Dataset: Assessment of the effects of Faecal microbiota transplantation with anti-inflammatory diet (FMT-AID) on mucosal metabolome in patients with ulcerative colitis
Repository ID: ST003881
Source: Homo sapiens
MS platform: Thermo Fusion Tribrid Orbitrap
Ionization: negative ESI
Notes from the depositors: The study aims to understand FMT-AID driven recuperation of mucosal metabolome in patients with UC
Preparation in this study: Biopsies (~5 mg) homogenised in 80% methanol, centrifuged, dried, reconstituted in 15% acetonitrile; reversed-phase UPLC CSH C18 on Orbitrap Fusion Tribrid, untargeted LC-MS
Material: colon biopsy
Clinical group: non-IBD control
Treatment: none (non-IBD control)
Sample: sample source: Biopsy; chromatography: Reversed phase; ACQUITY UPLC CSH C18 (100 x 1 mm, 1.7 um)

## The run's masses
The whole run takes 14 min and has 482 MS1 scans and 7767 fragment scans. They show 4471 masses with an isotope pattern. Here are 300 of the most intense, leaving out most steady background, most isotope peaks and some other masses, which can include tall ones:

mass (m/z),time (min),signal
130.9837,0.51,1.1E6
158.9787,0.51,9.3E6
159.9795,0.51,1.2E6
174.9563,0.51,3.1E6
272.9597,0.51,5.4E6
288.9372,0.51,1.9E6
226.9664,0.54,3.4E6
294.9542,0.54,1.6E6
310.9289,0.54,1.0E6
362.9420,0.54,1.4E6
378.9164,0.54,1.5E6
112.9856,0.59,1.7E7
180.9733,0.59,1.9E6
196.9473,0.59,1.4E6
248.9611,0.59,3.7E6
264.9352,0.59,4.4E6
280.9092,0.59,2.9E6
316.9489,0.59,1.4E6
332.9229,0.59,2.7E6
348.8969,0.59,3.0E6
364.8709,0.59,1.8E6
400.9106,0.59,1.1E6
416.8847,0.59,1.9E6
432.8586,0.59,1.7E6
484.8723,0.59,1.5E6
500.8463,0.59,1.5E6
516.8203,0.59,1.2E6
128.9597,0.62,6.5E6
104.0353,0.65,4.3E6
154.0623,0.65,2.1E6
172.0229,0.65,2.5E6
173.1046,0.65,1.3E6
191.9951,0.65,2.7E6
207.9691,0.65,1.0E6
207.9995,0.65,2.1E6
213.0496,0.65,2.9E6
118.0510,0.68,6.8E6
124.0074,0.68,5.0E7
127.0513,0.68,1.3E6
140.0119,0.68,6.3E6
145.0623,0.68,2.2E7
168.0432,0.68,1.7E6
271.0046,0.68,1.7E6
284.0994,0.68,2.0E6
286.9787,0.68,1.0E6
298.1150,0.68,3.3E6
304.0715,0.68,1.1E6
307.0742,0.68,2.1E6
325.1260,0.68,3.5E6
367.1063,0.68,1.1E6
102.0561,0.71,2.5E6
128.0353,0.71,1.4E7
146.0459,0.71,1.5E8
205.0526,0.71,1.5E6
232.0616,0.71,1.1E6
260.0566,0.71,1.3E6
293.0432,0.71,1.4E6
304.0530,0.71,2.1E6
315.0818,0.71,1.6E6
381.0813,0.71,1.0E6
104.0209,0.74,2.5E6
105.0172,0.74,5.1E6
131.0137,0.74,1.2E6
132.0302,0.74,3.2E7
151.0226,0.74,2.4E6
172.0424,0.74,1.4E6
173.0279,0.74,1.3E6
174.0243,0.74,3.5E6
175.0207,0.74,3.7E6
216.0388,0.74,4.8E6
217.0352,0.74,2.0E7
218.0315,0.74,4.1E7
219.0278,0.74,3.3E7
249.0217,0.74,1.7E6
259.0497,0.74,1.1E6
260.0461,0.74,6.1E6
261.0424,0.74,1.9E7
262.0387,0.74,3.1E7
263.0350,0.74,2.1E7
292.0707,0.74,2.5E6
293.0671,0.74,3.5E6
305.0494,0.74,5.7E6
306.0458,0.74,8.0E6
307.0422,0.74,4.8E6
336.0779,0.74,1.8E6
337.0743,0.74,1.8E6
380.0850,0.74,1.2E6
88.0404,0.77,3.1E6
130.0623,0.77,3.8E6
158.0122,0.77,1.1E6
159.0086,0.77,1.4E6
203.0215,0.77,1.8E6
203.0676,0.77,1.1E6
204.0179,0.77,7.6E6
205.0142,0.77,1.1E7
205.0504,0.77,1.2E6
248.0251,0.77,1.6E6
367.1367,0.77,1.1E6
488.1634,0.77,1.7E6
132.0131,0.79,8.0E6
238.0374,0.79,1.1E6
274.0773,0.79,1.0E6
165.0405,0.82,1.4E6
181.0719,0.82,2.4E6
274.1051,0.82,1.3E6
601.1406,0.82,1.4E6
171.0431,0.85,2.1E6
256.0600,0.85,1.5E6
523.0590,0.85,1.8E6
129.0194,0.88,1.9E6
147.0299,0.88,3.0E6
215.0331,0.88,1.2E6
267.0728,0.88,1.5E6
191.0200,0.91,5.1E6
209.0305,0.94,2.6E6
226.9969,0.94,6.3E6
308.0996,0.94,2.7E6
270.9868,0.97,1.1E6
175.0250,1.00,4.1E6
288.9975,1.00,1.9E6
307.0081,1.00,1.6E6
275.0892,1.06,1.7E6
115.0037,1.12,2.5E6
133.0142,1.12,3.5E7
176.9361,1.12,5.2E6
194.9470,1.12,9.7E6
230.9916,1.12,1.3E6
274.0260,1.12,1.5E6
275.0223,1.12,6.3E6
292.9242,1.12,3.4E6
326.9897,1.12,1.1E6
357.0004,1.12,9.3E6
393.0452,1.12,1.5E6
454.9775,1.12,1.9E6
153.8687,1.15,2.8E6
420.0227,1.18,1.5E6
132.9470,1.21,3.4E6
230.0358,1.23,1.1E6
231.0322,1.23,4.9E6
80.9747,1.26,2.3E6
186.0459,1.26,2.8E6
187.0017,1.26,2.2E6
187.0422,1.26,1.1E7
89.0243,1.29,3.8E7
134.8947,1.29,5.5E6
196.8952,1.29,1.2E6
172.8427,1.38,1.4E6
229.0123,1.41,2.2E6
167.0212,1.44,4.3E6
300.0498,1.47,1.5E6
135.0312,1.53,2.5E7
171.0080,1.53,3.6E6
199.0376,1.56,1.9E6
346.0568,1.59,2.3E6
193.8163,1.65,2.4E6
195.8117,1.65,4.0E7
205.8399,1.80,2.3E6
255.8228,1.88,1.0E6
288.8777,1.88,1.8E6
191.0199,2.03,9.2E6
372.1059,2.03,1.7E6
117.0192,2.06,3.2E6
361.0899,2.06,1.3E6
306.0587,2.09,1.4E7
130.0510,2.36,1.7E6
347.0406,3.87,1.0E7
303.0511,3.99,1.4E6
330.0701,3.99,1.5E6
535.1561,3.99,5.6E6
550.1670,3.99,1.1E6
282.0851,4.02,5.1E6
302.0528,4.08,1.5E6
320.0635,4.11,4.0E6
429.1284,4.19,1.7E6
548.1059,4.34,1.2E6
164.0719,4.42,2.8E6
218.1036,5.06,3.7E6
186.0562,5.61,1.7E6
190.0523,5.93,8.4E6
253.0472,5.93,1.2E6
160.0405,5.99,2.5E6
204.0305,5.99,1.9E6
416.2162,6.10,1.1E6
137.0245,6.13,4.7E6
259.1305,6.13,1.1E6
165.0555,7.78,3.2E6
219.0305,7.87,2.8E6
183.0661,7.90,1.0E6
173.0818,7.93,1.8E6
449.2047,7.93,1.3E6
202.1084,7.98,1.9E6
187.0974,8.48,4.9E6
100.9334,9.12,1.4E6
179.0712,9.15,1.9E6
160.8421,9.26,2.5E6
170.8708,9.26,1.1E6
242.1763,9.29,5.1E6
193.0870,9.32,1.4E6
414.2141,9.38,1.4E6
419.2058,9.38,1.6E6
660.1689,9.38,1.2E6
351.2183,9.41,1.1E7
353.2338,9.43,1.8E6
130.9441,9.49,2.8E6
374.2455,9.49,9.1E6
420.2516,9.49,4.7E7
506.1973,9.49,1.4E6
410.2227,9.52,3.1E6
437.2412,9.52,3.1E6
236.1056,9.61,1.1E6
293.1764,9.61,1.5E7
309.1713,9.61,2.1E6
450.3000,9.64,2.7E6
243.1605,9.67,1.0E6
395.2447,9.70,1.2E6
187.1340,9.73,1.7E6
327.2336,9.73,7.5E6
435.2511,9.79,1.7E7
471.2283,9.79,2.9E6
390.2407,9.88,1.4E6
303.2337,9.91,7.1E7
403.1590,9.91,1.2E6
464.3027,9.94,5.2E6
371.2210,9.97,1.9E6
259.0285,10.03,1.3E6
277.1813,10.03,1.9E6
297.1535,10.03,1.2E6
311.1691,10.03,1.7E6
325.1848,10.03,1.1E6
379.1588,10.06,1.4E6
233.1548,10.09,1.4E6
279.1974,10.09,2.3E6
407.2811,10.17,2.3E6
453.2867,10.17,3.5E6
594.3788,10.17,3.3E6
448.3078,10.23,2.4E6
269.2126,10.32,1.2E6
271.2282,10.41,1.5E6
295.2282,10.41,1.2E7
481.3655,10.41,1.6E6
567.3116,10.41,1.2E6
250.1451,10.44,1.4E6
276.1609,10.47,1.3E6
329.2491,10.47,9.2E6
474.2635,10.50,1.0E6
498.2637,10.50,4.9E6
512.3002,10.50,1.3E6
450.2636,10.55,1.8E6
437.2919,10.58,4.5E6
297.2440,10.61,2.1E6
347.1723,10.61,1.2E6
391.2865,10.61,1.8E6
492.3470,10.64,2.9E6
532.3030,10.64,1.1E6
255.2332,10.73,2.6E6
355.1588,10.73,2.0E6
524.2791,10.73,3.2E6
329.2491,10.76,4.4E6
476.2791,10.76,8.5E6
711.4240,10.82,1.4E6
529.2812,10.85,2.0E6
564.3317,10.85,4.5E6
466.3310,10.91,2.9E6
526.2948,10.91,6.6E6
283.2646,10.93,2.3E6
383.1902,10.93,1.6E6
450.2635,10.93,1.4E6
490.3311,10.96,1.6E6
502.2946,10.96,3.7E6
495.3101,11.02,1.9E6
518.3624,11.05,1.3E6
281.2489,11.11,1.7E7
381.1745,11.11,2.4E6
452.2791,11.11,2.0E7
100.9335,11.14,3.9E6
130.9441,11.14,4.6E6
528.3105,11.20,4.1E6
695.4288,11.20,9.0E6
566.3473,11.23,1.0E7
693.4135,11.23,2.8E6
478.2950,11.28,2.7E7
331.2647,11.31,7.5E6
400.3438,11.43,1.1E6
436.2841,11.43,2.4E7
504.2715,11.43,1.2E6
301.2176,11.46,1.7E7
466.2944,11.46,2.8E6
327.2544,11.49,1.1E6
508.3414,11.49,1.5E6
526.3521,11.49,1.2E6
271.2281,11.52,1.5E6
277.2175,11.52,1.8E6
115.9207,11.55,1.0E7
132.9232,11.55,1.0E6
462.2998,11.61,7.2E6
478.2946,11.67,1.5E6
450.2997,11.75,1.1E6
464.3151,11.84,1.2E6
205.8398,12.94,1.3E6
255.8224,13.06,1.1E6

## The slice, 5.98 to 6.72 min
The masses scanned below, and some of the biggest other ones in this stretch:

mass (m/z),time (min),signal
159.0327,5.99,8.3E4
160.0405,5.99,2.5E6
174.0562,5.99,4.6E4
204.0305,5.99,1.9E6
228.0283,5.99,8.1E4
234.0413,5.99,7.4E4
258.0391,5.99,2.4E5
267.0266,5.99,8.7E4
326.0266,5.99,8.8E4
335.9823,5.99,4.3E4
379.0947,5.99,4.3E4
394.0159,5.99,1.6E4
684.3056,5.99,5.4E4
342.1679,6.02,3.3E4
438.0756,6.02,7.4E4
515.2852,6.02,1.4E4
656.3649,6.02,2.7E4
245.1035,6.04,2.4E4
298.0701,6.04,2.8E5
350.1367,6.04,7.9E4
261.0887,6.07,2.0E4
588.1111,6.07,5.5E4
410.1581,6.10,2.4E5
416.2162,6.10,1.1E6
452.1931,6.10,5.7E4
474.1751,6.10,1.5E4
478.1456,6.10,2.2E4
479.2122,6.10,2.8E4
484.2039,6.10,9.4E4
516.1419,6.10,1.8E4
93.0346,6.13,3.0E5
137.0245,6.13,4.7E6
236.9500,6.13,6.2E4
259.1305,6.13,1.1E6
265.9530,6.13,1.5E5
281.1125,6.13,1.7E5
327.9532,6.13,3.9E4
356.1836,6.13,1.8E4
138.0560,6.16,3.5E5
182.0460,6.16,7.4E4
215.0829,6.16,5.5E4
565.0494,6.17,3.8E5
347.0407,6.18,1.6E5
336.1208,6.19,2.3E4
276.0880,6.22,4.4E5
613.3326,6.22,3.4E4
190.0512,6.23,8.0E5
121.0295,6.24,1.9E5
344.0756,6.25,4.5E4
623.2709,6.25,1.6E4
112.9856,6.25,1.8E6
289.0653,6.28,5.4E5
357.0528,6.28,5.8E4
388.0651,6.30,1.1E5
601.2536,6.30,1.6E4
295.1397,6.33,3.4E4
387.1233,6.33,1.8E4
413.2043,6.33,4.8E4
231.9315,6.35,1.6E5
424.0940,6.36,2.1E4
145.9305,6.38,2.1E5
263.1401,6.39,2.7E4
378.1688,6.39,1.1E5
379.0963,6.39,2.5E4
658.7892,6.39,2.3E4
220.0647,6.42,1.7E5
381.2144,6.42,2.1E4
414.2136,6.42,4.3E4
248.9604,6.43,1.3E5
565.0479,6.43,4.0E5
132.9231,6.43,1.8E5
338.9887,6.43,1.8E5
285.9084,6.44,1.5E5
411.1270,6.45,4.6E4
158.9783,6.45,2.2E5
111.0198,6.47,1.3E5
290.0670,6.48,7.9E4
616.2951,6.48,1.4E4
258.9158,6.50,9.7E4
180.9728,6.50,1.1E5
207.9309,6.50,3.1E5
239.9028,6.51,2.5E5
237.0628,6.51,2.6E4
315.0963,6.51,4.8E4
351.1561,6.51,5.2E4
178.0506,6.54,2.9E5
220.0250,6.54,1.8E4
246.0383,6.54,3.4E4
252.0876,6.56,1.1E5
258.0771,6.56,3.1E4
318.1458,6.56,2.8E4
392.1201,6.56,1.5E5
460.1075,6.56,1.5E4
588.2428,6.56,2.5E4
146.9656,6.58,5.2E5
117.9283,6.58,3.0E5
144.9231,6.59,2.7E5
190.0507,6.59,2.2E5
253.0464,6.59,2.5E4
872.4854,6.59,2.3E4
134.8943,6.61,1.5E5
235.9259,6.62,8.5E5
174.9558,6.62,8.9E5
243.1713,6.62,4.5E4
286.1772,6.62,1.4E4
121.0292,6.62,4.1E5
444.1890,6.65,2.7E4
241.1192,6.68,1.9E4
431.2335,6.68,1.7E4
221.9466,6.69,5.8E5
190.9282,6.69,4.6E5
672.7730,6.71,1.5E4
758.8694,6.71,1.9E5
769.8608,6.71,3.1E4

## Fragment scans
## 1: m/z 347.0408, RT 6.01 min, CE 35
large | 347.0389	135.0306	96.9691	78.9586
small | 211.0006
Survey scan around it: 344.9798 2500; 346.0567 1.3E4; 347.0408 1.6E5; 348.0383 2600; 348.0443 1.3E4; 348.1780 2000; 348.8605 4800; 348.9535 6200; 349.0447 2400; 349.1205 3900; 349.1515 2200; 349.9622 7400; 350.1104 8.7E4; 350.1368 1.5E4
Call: [M-H]- of Inosine-5'-monophosphate (C10H13N4O8P); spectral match. C(OP(=O)(O)O)C1OC(n2cnc3c(=O)[nH]cnc32)C(O)C1O.
Assigned peaks:
78.9586 = O3P- metaphosphate
96.9691 = H2O4P- dihydrogen phosphate
135.0306 = C5H3N4O-
347.0389 = C10H12N4O8P- (precursor)

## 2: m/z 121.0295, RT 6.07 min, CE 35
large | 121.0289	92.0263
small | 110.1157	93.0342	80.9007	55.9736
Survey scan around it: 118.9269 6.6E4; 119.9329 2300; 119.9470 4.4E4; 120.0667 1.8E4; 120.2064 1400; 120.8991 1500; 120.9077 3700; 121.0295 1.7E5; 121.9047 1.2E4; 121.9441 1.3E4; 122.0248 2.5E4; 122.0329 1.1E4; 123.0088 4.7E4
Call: The ion is C7H5O2-.
Assigned peaks:
92.0263 = C6H4O-•
93.0342 = C6H5O- loss of CO
121.0289 = C7H5O2- (precursor)

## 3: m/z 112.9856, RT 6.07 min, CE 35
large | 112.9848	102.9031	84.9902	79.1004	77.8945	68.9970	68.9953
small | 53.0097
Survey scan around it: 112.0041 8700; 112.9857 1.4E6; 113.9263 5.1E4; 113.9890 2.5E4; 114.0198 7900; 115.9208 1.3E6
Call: Ion C2F3O2-, likely [M-H]- of C2HF3O2; structure open.
Structure candidates for C2HF3O2 [M-H]-, most likely first:
Trifluoroacetic acid, O=C(O)C(F)(F)F 0.49
2,2-difluoro-2-hydroxyacetyl fluoride, O=C(F)C(O)(F)F 0.22
fluoro 2,2-difluoroacetate, O=C(OF)C(F)F 0.04
none of these 0.25
Assigned peaks:
68.9953 = CF3- loss of CO2
84.9902 = CF3O- loss of CO
112.9848 = C2F3O2- (precursor)

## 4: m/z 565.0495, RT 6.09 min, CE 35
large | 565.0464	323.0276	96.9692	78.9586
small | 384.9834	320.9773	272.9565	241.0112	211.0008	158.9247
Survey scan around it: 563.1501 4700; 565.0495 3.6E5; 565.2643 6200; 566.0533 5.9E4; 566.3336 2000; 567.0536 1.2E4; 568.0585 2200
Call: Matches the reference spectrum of Uridine diphosphate glucose. Formula C15H24N2O17P2, ion [M-H]-, structure O=c1nc(O)ccn1C1OC(COP(=O)(O)OP(=O)(O)OC2OC(CO)C(O)C(O)C2O)C(O)C1O. A positional isomer or stereoisomer could give the same spectrum.
Assigned peaks:
78.9586 = O3P-
96.9692 = H2O4P-
211.0008 = C5H8O7P-
241.0112 = C6H10O8P-
320.9773 = C6H11O11P2-
384.9834 = C9H11N2O11P2- loss of C6H12O6
565.0464 = C15H23N2O17P2- (precursor)

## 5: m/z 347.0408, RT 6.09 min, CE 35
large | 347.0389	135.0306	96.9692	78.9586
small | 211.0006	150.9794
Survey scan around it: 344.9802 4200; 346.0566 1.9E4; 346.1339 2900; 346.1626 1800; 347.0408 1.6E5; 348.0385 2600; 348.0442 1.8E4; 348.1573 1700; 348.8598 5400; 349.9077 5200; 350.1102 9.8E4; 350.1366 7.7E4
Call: [M-H]- of Inosine-5'-monophosphate (C10H13N4O8P); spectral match. O=c1[nH]cnc2c1ncn2C1OC(COP(=O)(O)O)C(O)C1O.
Assigned peaks:
78.9586 = O3P- metaphosphate
96.9692 = H2O4P- dihydrogen phosphate
135.0306 = C5H3N4O-
150.9794 = C3H4O5P- loss of C7H8N4O3
347.0389 = C10H12N4O8P- (precursor)

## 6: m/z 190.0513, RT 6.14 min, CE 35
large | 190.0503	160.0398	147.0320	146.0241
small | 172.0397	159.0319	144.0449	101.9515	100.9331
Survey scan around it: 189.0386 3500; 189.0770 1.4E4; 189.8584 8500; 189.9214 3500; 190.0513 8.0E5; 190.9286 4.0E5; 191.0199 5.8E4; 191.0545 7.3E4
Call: The ion is C10H8NO3-.
Assigned peaks:
144.0449 = C9H6NO- loss of CH2O2
147.0320 = C8H5NO2-•
160.0398 = C9H6NO2- loss of CH2O
172.0397 = C10H6NO2- loss of H2O
190.0503 = C10H8NO3- (precursor)

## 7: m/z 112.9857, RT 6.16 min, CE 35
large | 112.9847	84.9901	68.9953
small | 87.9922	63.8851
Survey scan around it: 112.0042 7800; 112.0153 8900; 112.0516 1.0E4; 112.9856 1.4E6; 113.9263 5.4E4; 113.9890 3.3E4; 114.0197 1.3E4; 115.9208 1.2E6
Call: Ion C2F3O2-, likely [M-H]- of C2HF3O2; structure open.
Structure candidates for C2HF3O2 [M-H]-, most likely first:
Trifluoroacetic acid, O=C(O)C(F)(F)F 0.41
2,2-difluoro-2-hydroxyacetyl fluoride, O=C(F)C(O)(F)F 0.22
difluoromethyl carbonofluoridate, O=C(F)OC(F)F 0.04
none of these 0.33
Assigned peaks:
68.9953 = CF3- loss of CO2
84.9901 = CF3O- loss of CO
112.9847 = C2F3O2- (precursor)

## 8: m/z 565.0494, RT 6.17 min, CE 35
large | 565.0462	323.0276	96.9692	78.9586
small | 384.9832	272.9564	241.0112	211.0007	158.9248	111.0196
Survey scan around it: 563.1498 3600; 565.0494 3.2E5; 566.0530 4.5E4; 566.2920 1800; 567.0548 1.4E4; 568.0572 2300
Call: C15H24N2O17P2, seen as [M-H]-. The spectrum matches Uridine diphosphate glucose, O=c1nc(O)ccn1C1OC(COP(=O)(O)OP(=O)(O)OC2OC(CO)C(O)C(O)C2O)C(O)C1O (MSI level 2). Regioisomers cannot be ruled out by MS2.
Assigned peaks:
78.9586 = O3P-
96.9692 = H2O4P-
111.0196 = C4H3N2O2-
211.0007 = C5H8O7P-
241.0112 = C6H10O8P-
384.9832 = C9H11N2O11P2- loss of C6H12O6
565.0462 = C15H23N2O17P2- (precursor)

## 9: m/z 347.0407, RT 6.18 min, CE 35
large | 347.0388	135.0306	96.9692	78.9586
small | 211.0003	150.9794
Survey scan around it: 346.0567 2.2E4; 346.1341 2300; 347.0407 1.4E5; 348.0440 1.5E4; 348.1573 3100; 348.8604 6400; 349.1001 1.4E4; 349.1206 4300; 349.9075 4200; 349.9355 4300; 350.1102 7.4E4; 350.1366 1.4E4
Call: [M-H]-, C10H13N4O8P, O=P(O)(O)OCC1OC(n2cnc3c(=O)[nH]cnc32)C(O)C1O, Inosine-5'-monophosphate [level 2].
Assigned peaks:
78.9586 = O3P- metaphosphate
96.9692 = H2O4P- dihydrogen phosphate
135.0306 = C5H3N4O-
150.9794 = C3H4O5P- loss of C7H8N4O3
211.0003 = C5H8O7P- loss of C5H4N4O
347.0388 = C10H12N4O8P- (precursor)

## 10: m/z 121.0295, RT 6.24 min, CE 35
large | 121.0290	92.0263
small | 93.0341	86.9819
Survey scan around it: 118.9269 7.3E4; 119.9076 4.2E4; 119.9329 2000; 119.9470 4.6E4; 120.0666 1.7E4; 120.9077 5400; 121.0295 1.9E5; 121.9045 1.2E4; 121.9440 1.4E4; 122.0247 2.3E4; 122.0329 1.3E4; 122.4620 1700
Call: The ion is C7H5O2-.
Assigned peaks:
92.0263 = C6H4O-•
93.0341 = C6H5O- loss of CO
121.0290 = C7H5O2- (precursor)

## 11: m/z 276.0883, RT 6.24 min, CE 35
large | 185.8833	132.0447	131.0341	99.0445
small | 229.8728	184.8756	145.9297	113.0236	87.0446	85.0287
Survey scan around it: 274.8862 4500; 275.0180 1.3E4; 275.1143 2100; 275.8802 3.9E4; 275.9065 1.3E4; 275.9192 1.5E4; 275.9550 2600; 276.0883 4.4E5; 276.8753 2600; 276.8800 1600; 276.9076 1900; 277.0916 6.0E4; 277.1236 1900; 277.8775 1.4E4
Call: Best ion formula, uncertain: C14H14NO5-.
Assigned peaks:
85.0287 = C4H5O2- loss of C10H9NO3
87.0446 = C4H7O2- loss of C10H7NO3
99.0445 = C5H7O2- loss of C9H7NO3
113.0236 = C5H5O3- loss of C9H9NO2
131.0341 = C5H7O4- loss of C9H7NO
132.0447 = C8H6NO- loss of C6H8O4

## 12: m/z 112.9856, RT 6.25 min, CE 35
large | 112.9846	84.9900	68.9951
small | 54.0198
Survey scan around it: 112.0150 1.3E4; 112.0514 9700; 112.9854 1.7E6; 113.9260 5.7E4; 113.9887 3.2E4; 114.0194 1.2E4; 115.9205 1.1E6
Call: Ion C2F3O2-, likely [M-H]- of C2HF3O2; structure open.
Structure candidates for C2HF3O2 [M-H]-, most likely first:
Trifluoroacetic acid, O=C(O)C(F)(F)F 0.42
2,2-difluoro-2-hydroxyacetyl fluoride, O=C(F)C(O)(F)F 0.14
difluoromethyl carbonofluoridate, O=C(F)OC(F)F 0.03
none of these 0.41
Assigned peaks:
68.9951 = CF3- loss of CO2
84.9900 = CF3O- loss of CO
112.9846 = C2F3O2- (precursor)

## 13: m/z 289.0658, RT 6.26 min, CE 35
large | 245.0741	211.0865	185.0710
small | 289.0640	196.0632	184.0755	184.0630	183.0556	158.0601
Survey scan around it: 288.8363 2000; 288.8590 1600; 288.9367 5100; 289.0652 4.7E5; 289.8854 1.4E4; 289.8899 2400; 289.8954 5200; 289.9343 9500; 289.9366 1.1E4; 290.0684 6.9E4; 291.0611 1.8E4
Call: The ion is C14H13N2O3S-.
Assigned peaks:
158.0601 = C10H8NO- loss of C4H5NO2S
183.0556 = C11H7N2O- loss of C3H6O2S
184.0755 = C12H10NO- loss of C2H3NO2S
185.0710 = C11H9N2O- loss of C3H4O2S
196.0632 = C12H8N2O-•
211.0865 = C13H11N2O- loss of CH2O2S
245.0741 = C13H13N2OS- loss of CO2
289.0640 = C14H13N2O3S- (precursor)

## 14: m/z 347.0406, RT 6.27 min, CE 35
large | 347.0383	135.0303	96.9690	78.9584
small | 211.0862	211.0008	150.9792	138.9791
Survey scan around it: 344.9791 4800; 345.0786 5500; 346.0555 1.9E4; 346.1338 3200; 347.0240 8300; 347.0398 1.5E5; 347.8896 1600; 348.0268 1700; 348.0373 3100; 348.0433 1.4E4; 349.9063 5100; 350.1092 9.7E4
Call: C10H13N4O8P, seen as [M-H]-. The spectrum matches Inosine-5'-monophosphate, O1C(COP(=O)(O)O)C(O)C(O)C1n1cnc2c(=O)[nH]cnc21 (MSI level 2).
Assigned peaks:
78.9584 = O3P- metaphosphate
96.9690 = H2O4P- dihydrogen phosphate
135.0303 = C5H3N4O-
138.9791 = C2H4O5P-
150.9792 = C3H4O5P- loss of C7H8N4O3
347.0383 = C10H12N4O8P- (precursor)

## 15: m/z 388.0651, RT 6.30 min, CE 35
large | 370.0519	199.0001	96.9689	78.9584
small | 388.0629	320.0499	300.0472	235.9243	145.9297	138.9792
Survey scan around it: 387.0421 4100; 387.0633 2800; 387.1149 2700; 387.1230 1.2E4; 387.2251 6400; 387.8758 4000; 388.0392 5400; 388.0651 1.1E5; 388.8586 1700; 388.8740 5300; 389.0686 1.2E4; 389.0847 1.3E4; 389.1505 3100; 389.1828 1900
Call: Tentatively 5-N-Acetyl-9-O-phospho-neuraminic acid, CC(=O)NC1C(O)CC(O)(C(=O)O)OC1C(O)C(O)COP(=O)(O)O (C11H20NO12P, [M-H]-).
Structure candidates for C11H20NO12P [M-H]-, most likely first:
5-N-Acetyl-9-O-phospho-neuraminic acid, CC(=O)NC1C(O)CC(O)(C(=O)O)OC1C(O)C(O)COP(=O)(O)O 0.67
CC(=O)NC(C(O)CC(=O)C(=O)O)C(O)C(O)C(O)COP(=O)(O)O 0.14
none of these 0.19
Assigned peaks:
78.9584 = O3P-
96.9689 = H2O4P-
138.9792 = C2H4O5P-
199.0001 = C4H8O7P- loss of C7H11NO5
300.0472 = C8H15NO9P- loss of C3H4O3
370.0519 = C11H17NO11P- loss of H2O
388.0629 = C11H19NO12P- (precursor)

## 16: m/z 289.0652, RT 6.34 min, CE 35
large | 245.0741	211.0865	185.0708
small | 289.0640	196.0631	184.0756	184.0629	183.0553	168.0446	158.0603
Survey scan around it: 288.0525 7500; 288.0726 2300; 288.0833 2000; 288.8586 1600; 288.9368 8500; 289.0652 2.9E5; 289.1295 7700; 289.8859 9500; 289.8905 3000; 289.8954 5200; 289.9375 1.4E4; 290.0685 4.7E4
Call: The ion is C14H13N2O3S-.
Assigned peaks:
158.0603 = C10H8NO- loss of C4H5NO2S
168.0446 = C11H6NO- loss of C3H7NO2S
183.0553 = C11H7N2O- loss of C3H6O2S
184.0756 = C12H10NO- loss of C2H3NO2S
185.0708 = C11H9N2O- loss of C3H4O2S
196.0631 = C12H8N2O-•
211.0865 = C13H11N2O- loss of CH2O2S
245.0741 = C13H13N2OS- loss of CO2
289.0640 = C14H13N2O3S- (precursor)

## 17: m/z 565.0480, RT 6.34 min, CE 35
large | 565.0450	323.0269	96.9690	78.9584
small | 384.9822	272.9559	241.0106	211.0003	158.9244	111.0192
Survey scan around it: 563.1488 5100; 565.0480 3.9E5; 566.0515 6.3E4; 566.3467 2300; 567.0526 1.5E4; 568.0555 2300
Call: C15H24N2O17P2, seen as [M-H]-. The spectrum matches Uridine diphosphate glucose, O=c1nc(O)ccn1C1OC(COP(=O)(O)OP(=O)(O)OC2OC(CO)C(O)C(O)C2O)C(O)C1O (MSI level 2). Isomers are not excluded.
Assigned peaks:
78.9584 = O3P-
96.9690 = H2O4P-
111.0192 = C4H3N2O2-
211.0003 = C5H8O7P-
241.0106 = C6H10O8P-
323.0269 = C9H12N2O9P-
384.9822 = C9H11N2O11P2- loss of C6H12O6
565.0450 = C15H23N2O17P2- (precursor)

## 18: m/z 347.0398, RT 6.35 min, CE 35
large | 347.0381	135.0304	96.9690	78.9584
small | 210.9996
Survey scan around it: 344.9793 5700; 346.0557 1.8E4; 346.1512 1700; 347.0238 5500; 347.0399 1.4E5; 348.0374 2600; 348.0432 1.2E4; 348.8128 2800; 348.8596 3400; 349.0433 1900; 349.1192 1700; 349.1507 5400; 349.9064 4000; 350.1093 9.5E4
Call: Inosine-5'-monophosphate, C10H13N4O8P, [M-H]-, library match (level 2). SMILES O(CC1OC(n2cnc3c(=O)[nH]cnc32)C(O)C1O)P(=O)(O)O.
Assigned peaks:
78.9584 = O3P- metaphosphate
96.9690 = H2O4P- dihydrogen phosphate
135.0304 = C5H3N4O-
210.9996 = C5H8O7P- loss of C5H4N4O
347.0381 = C10H12N4O8P- (precursor)

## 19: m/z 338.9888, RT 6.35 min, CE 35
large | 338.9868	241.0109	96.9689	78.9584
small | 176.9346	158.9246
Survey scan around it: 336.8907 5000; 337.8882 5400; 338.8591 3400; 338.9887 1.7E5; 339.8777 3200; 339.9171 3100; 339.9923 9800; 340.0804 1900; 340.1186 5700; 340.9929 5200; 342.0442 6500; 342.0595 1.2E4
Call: Ion C6H13O12P2-, likely [M-H]- of C6H14O12P2; structure open.
Assigned peaks:
78.9584 = O3P-
96.9689 = H2O4P-
241.0109 = C6H10O8P- loss of H3PO4
338.9868 = C6H13O12P2- (precursor)

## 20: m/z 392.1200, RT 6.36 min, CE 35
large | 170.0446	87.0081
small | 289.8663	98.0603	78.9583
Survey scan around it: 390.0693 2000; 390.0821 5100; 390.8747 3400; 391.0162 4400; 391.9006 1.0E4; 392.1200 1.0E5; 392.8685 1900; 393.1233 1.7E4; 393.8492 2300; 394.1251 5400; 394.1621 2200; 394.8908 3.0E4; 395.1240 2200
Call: Ion C15H22NO11-, likely [M-H]- of C15H23NO11; structure open.
Structure candidates for C15H23NO11 [M-H]-, most likely first:
CC(=O)NC1C(O)CC(O)(C(=O)O)OC1C(O)C(COC(C)=O)OC(C)=O 0.18
CC(=O)NC1C(O)CC(O)(C(=O)O)OC1C(OC(C)=O)C(O)COC(C)=O 0.12
CC(=O)NC(C(O)CC(=O)C(=O)O)C(O)C(OC(C)=O)C(O)COC(C)=O 0.03
none of these 0.67
Assigned peaks:
87.0081 = C3H3O3-
98.0603 = C5H8NO-
170.0446 = C7H8NO4-

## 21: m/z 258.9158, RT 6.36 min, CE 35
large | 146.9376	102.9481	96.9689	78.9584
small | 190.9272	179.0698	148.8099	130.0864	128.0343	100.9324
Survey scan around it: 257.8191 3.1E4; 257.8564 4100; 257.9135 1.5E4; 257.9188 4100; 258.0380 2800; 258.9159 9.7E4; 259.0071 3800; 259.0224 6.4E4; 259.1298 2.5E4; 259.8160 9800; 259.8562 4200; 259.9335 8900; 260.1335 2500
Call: Likely inorganic or metal-containing ion. The spectrum may be mixed.

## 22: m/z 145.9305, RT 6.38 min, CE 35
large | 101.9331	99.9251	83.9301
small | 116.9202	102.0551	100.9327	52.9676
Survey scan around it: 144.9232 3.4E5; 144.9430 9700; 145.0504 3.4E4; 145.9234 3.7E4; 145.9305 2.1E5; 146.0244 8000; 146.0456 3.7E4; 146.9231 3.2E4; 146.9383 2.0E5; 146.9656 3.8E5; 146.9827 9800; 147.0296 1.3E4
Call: Likely inorganic or metal-containing ion.

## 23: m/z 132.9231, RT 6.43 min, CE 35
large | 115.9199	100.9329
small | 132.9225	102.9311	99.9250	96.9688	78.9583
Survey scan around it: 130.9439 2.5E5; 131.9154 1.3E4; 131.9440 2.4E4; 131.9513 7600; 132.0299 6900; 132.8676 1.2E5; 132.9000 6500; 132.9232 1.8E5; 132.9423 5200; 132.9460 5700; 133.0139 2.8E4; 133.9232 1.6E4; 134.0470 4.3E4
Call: Likely inorganic or metal-containing ion.

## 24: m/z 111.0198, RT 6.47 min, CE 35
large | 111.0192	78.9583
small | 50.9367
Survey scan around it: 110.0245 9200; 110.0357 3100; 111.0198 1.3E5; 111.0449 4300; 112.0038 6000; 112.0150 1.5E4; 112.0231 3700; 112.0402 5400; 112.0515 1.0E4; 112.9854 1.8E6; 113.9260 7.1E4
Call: Best ion formula, uncertain: C4H3N2O2-. A better scan would help confirm this.

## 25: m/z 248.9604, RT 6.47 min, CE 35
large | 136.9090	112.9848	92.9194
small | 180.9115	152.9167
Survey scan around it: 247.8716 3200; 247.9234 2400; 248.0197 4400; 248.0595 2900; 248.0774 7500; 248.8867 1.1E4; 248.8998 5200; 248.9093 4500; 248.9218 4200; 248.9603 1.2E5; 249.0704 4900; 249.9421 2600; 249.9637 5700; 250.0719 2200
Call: Likely inorganic or metal-containing ion. A better scan would help confirm this.

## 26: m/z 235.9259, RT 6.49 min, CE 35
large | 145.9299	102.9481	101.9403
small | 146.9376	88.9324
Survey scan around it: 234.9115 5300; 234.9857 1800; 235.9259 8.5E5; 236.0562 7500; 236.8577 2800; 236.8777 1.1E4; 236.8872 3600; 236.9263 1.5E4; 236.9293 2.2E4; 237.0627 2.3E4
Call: Likely inorganic or metal-containing ion.

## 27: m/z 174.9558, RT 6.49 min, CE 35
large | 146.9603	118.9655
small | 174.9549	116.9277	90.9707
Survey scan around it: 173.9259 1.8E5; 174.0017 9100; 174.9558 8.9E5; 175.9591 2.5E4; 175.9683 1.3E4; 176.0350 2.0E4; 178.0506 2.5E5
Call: Likely calcium adduct ion: CaC3H3O6-.

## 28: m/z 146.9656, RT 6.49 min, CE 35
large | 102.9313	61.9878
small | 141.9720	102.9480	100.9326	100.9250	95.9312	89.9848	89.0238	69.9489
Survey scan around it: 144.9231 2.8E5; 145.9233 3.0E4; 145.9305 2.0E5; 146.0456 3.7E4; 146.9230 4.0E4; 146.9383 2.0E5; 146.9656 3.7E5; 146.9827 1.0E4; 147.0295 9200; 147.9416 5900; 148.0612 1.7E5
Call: Likely inorganic or metal-containing ion. A better scan would help confirm this.

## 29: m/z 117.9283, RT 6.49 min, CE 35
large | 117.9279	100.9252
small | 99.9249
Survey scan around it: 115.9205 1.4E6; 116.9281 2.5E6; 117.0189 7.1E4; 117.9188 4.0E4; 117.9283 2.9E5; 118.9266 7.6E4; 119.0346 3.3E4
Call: Likely inorganic or metal-containing ion.

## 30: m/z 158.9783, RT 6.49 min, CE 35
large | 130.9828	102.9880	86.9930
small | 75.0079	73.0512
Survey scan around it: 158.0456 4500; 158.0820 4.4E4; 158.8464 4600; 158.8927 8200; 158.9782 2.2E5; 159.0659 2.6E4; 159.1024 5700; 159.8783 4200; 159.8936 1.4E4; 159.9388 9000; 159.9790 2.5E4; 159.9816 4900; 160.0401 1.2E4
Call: Likely magnesium adduct ion: MgC3H3O6-.

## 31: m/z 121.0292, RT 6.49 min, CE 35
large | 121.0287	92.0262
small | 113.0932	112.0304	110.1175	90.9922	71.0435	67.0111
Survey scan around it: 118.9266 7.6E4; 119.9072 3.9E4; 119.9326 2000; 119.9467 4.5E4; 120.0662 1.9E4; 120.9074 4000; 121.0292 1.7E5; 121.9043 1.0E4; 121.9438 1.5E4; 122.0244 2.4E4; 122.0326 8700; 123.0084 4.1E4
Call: The ion is C7H5O2-. A better scan would help confirm this.
Assigned peaks:
92.0262 = C6H4O-•
121.0287 = C7H5O2- (precursor)

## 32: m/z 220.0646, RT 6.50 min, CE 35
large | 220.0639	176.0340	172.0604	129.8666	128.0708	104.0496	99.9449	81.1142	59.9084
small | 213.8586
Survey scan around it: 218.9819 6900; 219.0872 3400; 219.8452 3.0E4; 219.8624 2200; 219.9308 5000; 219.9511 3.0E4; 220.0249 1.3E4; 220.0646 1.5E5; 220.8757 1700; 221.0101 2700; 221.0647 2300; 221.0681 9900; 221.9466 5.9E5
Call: The ion is C8H14NO4S-. A better scan would help confirm this. Much of the strong signal is not assigned to this ion.

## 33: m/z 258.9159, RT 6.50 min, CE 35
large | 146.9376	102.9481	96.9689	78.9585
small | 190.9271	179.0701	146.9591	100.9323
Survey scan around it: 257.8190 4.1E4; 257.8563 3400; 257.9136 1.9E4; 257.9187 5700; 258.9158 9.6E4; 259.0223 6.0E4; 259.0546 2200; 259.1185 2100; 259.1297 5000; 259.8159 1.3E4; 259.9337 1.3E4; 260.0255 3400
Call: Likely inorganic or metal-containing ion.

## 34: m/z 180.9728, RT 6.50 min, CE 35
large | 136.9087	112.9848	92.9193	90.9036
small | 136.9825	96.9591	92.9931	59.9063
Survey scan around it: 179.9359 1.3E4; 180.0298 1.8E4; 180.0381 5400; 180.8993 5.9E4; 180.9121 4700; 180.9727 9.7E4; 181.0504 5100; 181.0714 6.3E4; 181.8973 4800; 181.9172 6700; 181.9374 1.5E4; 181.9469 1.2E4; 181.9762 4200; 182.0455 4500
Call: Likely inorganic or metal-containing ion. The spectrum may be mixed.

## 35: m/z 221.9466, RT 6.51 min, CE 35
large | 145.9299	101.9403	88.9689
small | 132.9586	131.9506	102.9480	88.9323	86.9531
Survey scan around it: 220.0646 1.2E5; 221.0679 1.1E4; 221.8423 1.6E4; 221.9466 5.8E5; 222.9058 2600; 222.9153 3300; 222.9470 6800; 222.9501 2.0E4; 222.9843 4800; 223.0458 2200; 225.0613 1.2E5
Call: Likely inorganic or metal-containing ion.

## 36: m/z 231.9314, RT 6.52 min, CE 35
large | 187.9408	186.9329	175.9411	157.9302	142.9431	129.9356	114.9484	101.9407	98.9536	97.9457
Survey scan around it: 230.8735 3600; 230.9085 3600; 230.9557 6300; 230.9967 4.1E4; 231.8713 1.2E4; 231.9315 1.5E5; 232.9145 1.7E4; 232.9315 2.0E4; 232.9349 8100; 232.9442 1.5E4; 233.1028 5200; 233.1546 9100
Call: Likely inorganic or metal-containing ion.

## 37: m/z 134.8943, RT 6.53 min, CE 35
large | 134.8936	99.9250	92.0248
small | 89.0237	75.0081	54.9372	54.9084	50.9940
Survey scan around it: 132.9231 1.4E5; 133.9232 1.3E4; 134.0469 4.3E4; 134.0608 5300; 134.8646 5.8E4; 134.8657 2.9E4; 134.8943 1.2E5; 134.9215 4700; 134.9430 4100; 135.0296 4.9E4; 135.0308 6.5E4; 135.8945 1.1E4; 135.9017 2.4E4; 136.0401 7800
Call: Likely inorganic or metal-containing ion. A better scan would help confirm this. The spectrum may be mixed.

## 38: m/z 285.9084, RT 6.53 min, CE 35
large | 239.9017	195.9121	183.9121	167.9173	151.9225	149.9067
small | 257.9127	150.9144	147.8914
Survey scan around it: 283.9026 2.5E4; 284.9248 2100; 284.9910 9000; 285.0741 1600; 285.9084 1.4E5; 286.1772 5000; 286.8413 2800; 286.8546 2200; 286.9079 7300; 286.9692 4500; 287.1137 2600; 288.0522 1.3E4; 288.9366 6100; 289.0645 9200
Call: Likely inorganic or metal-containing ion.

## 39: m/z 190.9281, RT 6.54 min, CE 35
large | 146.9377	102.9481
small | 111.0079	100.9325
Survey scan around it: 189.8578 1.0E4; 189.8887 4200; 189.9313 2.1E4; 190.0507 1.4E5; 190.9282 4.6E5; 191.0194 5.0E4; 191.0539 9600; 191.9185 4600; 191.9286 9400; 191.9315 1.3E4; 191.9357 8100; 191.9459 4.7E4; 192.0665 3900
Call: Likely inorganic or metal-containing ion.

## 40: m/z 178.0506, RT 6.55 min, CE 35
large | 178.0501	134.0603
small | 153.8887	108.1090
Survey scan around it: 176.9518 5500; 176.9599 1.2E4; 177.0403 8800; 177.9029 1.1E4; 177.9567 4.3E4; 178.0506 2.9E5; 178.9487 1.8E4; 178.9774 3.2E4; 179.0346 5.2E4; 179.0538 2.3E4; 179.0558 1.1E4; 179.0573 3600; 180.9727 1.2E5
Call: Best ion formula, uncertain: C9H8NO3-.
Structure candidates for C9H9NO3 [M-H]-, most likely first:
4-Acetamidobenzoic acid, CC(=O)Nc1ccc(C(=O)O)cc1 0.29
none of these 0.71
Assigned peaks:
134.0603 = C8H8NO- loss of CO2
178.0501 = C9H8NO3- (precursor)

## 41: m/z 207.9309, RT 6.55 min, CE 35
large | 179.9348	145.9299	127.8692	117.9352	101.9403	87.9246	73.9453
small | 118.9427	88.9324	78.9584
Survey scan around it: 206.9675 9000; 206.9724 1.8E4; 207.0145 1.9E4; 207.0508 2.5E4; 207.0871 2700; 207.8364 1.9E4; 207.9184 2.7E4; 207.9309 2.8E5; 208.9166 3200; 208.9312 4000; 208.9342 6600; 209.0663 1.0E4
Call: Likely inorganic or metal-containing ion.

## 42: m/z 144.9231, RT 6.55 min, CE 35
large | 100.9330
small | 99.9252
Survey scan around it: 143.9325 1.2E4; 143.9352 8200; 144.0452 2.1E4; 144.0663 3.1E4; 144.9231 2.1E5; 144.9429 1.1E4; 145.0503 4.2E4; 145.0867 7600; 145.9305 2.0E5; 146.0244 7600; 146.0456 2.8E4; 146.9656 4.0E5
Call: Likely inorganic or metal-containing ion.

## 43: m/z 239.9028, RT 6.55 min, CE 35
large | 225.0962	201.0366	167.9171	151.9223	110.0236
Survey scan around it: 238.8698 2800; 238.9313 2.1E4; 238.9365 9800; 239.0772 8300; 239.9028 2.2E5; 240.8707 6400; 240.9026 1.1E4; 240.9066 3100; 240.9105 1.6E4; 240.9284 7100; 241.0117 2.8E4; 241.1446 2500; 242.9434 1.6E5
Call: Likely inorganic or metal-containing ion. A better scan would help confirm this.

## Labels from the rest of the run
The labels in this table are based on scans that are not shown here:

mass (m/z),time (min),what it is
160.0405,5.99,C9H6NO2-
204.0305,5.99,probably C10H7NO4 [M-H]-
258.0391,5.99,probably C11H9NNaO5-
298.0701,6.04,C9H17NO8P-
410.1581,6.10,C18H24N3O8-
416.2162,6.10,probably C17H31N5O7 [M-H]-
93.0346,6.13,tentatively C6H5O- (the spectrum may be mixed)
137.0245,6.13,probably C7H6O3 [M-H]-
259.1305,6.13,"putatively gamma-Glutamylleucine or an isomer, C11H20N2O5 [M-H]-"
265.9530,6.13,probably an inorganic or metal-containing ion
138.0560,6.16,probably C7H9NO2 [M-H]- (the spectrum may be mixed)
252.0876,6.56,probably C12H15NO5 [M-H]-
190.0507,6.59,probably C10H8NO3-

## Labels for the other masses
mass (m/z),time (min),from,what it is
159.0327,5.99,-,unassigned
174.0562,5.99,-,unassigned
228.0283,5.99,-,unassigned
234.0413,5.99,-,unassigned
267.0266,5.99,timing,probably [M+NO3]- of the molecule that gives 204.0305 (C10H7NO4)
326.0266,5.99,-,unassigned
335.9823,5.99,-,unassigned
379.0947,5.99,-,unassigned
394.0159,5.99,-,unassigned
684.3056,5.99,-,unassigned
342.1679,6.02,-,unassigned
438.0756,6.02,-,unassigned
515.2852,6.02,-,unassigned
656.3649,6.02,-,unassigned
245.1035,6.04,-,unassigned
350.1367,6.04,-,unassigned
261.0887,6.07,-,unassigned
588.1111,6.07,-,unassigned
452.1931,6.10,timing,probably [M+Cl]- of the molecule that gives 416.2162 (C17H31N5O7)
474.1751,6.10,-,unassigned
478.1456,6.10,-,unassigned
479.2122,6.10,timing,probably [M+NO3]- of the molecule that gives 416.2162 (C17H31N5O7)
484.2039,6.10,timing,probably [M-H+HCOONa]- of the molecule that gives 416.2162 (C17H31N5O7)
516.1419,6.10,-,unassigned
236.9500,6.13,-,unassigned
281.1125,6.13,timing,probably [M+Na-2H]- of the molecule that gives 259.1305 (putatively gamma-Glutamylleucine or an isomer)
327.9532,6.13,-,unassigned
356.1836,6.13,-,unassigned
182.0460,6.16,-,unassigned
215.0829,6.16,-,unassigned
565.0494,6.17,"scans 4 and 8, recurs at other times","putatively Uridine diphosphate glucose or an isomer, C15H24N2O17P2 [M-H]- (perhaps background, or a peak's tail)"
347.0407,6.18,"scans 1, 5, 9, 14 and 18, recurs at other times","putatively Inosine-5'-monophosphate, C10H13N4O8P [M-H]- (perhaps background, or a peak's tail)"
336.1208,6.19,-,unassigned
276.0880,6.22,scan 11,tentatively C14H14NO5-
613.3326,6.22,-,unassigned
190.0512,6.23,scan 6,C10H8NO3-
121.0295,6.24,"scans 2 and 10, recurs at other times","C7H5O2- (perhaps background, or a peak's tail)"
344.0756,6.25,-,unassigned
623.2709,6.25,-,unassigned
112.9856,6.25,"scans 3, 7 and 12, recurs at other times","probably C2HF3O2 [M-H]- (perhaps background, or a peak's tail)"
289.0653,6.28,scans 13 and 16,C14H13N2O3S-
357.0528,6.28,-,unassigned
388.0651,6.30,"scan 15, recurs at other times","tentatively 5-N-Acetyl-9-O-phospho-neuraminic acid, C11H20NO12P [M-H]- (perhaps background, or a peak's tail)"
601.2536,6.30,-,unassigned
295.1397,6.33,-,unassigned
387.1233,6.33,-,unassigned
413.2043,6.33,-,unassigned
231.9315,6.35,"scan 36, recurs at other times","probably an inorganic or metal-containing ion (perhaps background, or a peak's tail)"
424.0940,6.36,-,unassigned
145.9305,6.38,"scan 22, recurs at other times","probably an inorganic or metal-containing ion (perhaps background, or a peak's tail)"
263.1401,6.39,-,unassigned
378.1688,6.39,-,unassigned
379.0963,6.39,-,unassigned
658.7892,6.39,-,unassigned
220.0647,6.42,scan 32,probably C8H14NO4S- (the spectrum may be mixed)
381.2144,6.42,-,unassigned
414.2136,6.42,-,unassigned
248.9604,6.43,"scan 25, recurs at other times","probably an inorganic or metal-containing ion (perhaps background, or a peak's tail)"
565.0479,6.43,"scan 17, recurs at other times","putatively Uridine diphosphate glucose or an isomer, C15H24N2O17P2 [M-H]- (perhaps background, or a peak's tail)"
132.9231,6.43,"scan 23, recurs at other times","probably an inorganic or metal-containing ion (perhaps background, or a peak's tail)"
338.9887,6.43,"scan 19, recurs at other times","probably C6H14O12P2 [M-H]- (perhaps background, or a peak's tail)"
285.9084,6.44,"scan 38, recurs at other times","probably an inorganic or metal-containing ion (perhaps background, or a peak's tail)"
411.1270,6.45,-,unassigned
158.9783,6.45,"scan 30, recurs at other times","probably a magnesium adduct ion (perhaps background, or a peak's tail)"
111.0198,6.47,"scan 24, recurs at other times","tentatively C4H3N2O2- (perhaps background, or a peak's tail)"
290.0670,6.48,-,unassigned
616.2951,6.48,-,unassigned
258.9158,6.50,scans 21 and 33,probably an inorganic or metal-containing ion
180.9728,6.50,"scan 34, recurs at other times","probably an inorganic or metal-containing ion (perhaps background, or a peak's tail)"
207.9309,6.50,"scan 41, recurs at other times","probably an inorganic or metal-containing ion (perhaps background, or a peak's tail)"
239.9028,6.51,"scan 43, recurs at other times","probably an inorganic or metal-containing ion (perhaps background, or a peak's tail)"
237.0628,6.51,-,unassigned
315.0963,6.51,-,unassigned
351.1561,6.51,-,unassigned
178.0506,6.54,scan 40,tentatively C9H8NO3-
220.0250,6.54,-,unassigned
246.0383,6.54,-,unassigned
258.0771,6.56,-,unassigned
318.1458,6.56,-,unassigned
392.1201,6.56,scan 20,probably C15H23NO11 [M-H]-
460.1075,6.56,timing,probably [M-H+HCOONa]- of the molecule that gives 392.1201 (C15H23NO11)
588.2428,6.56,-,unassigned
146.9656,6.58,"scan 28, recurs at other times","probably an inorganic or metal-containing ion (perhaps background, or a peak's tail)"
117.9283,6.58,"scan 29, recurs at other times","probably an inorganic or metal-containing ion (perhaps background, or a peak's tail)"
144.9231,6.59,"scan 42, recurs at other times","probably an inorganic or metal-containing ion (perhaps background, or a peak's tail)"
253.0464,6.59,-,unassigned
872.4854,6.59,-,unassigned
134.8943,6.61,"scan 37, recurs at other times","probably an inorganic or metal-containing ion (perhaps background, or a peak's tail)"
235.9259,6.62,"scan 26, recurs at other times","probably an inorganic or metal-containing ion (perhaps background, or a peak's tail)"
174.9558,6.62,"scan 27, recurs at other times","probably a calcium adduct ion (perhaps background, or a peak's tail)"
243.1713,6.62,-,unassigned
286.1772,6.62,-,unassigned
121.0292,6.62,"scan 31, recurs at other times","probably C7H5O2- (perhaps background, or a peak's tail)"
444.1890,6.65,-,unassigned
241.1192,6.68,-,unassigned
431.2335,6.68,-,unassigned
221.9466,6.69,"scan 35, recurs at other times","probably an inorganic or metal-containing ion (perhaps background, or a peak's tail)"
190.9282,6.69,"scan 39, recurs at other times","probably an inorganic or metal-containing ion (perhaps background, or a peak's tail)"
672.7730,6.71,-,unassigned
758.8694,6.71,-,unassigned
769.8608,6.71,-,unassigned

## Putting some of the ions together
- At 5.99 min, 2 masses probably come from one molecule, C10H7NO4: 204.0305 [M-H]- and 267.0266 [M+NO3]-.
- At 6.10 min, 4 masses probably come from one molecule, C17H31N5O7: 416.2162 [M-H]-, 452.1931 [M+Cl]-, 479.2122 [M+NO3]- and 484.2039 [M-H+HCOONa]-.
- At 6.13 min, 2 masses probably come from one molecule, putatively gamma-Glutamylleucine or an isomer (C11H20N2O5): 259.1305 [M-H]- and 281.1125 [M+Na-2H]-.
- At 6.56 min, 2 masses probably come from one molecule, C15H23NO11: 392.1201 [M-H]- and 460.1075 [M-H+HCOONa]-.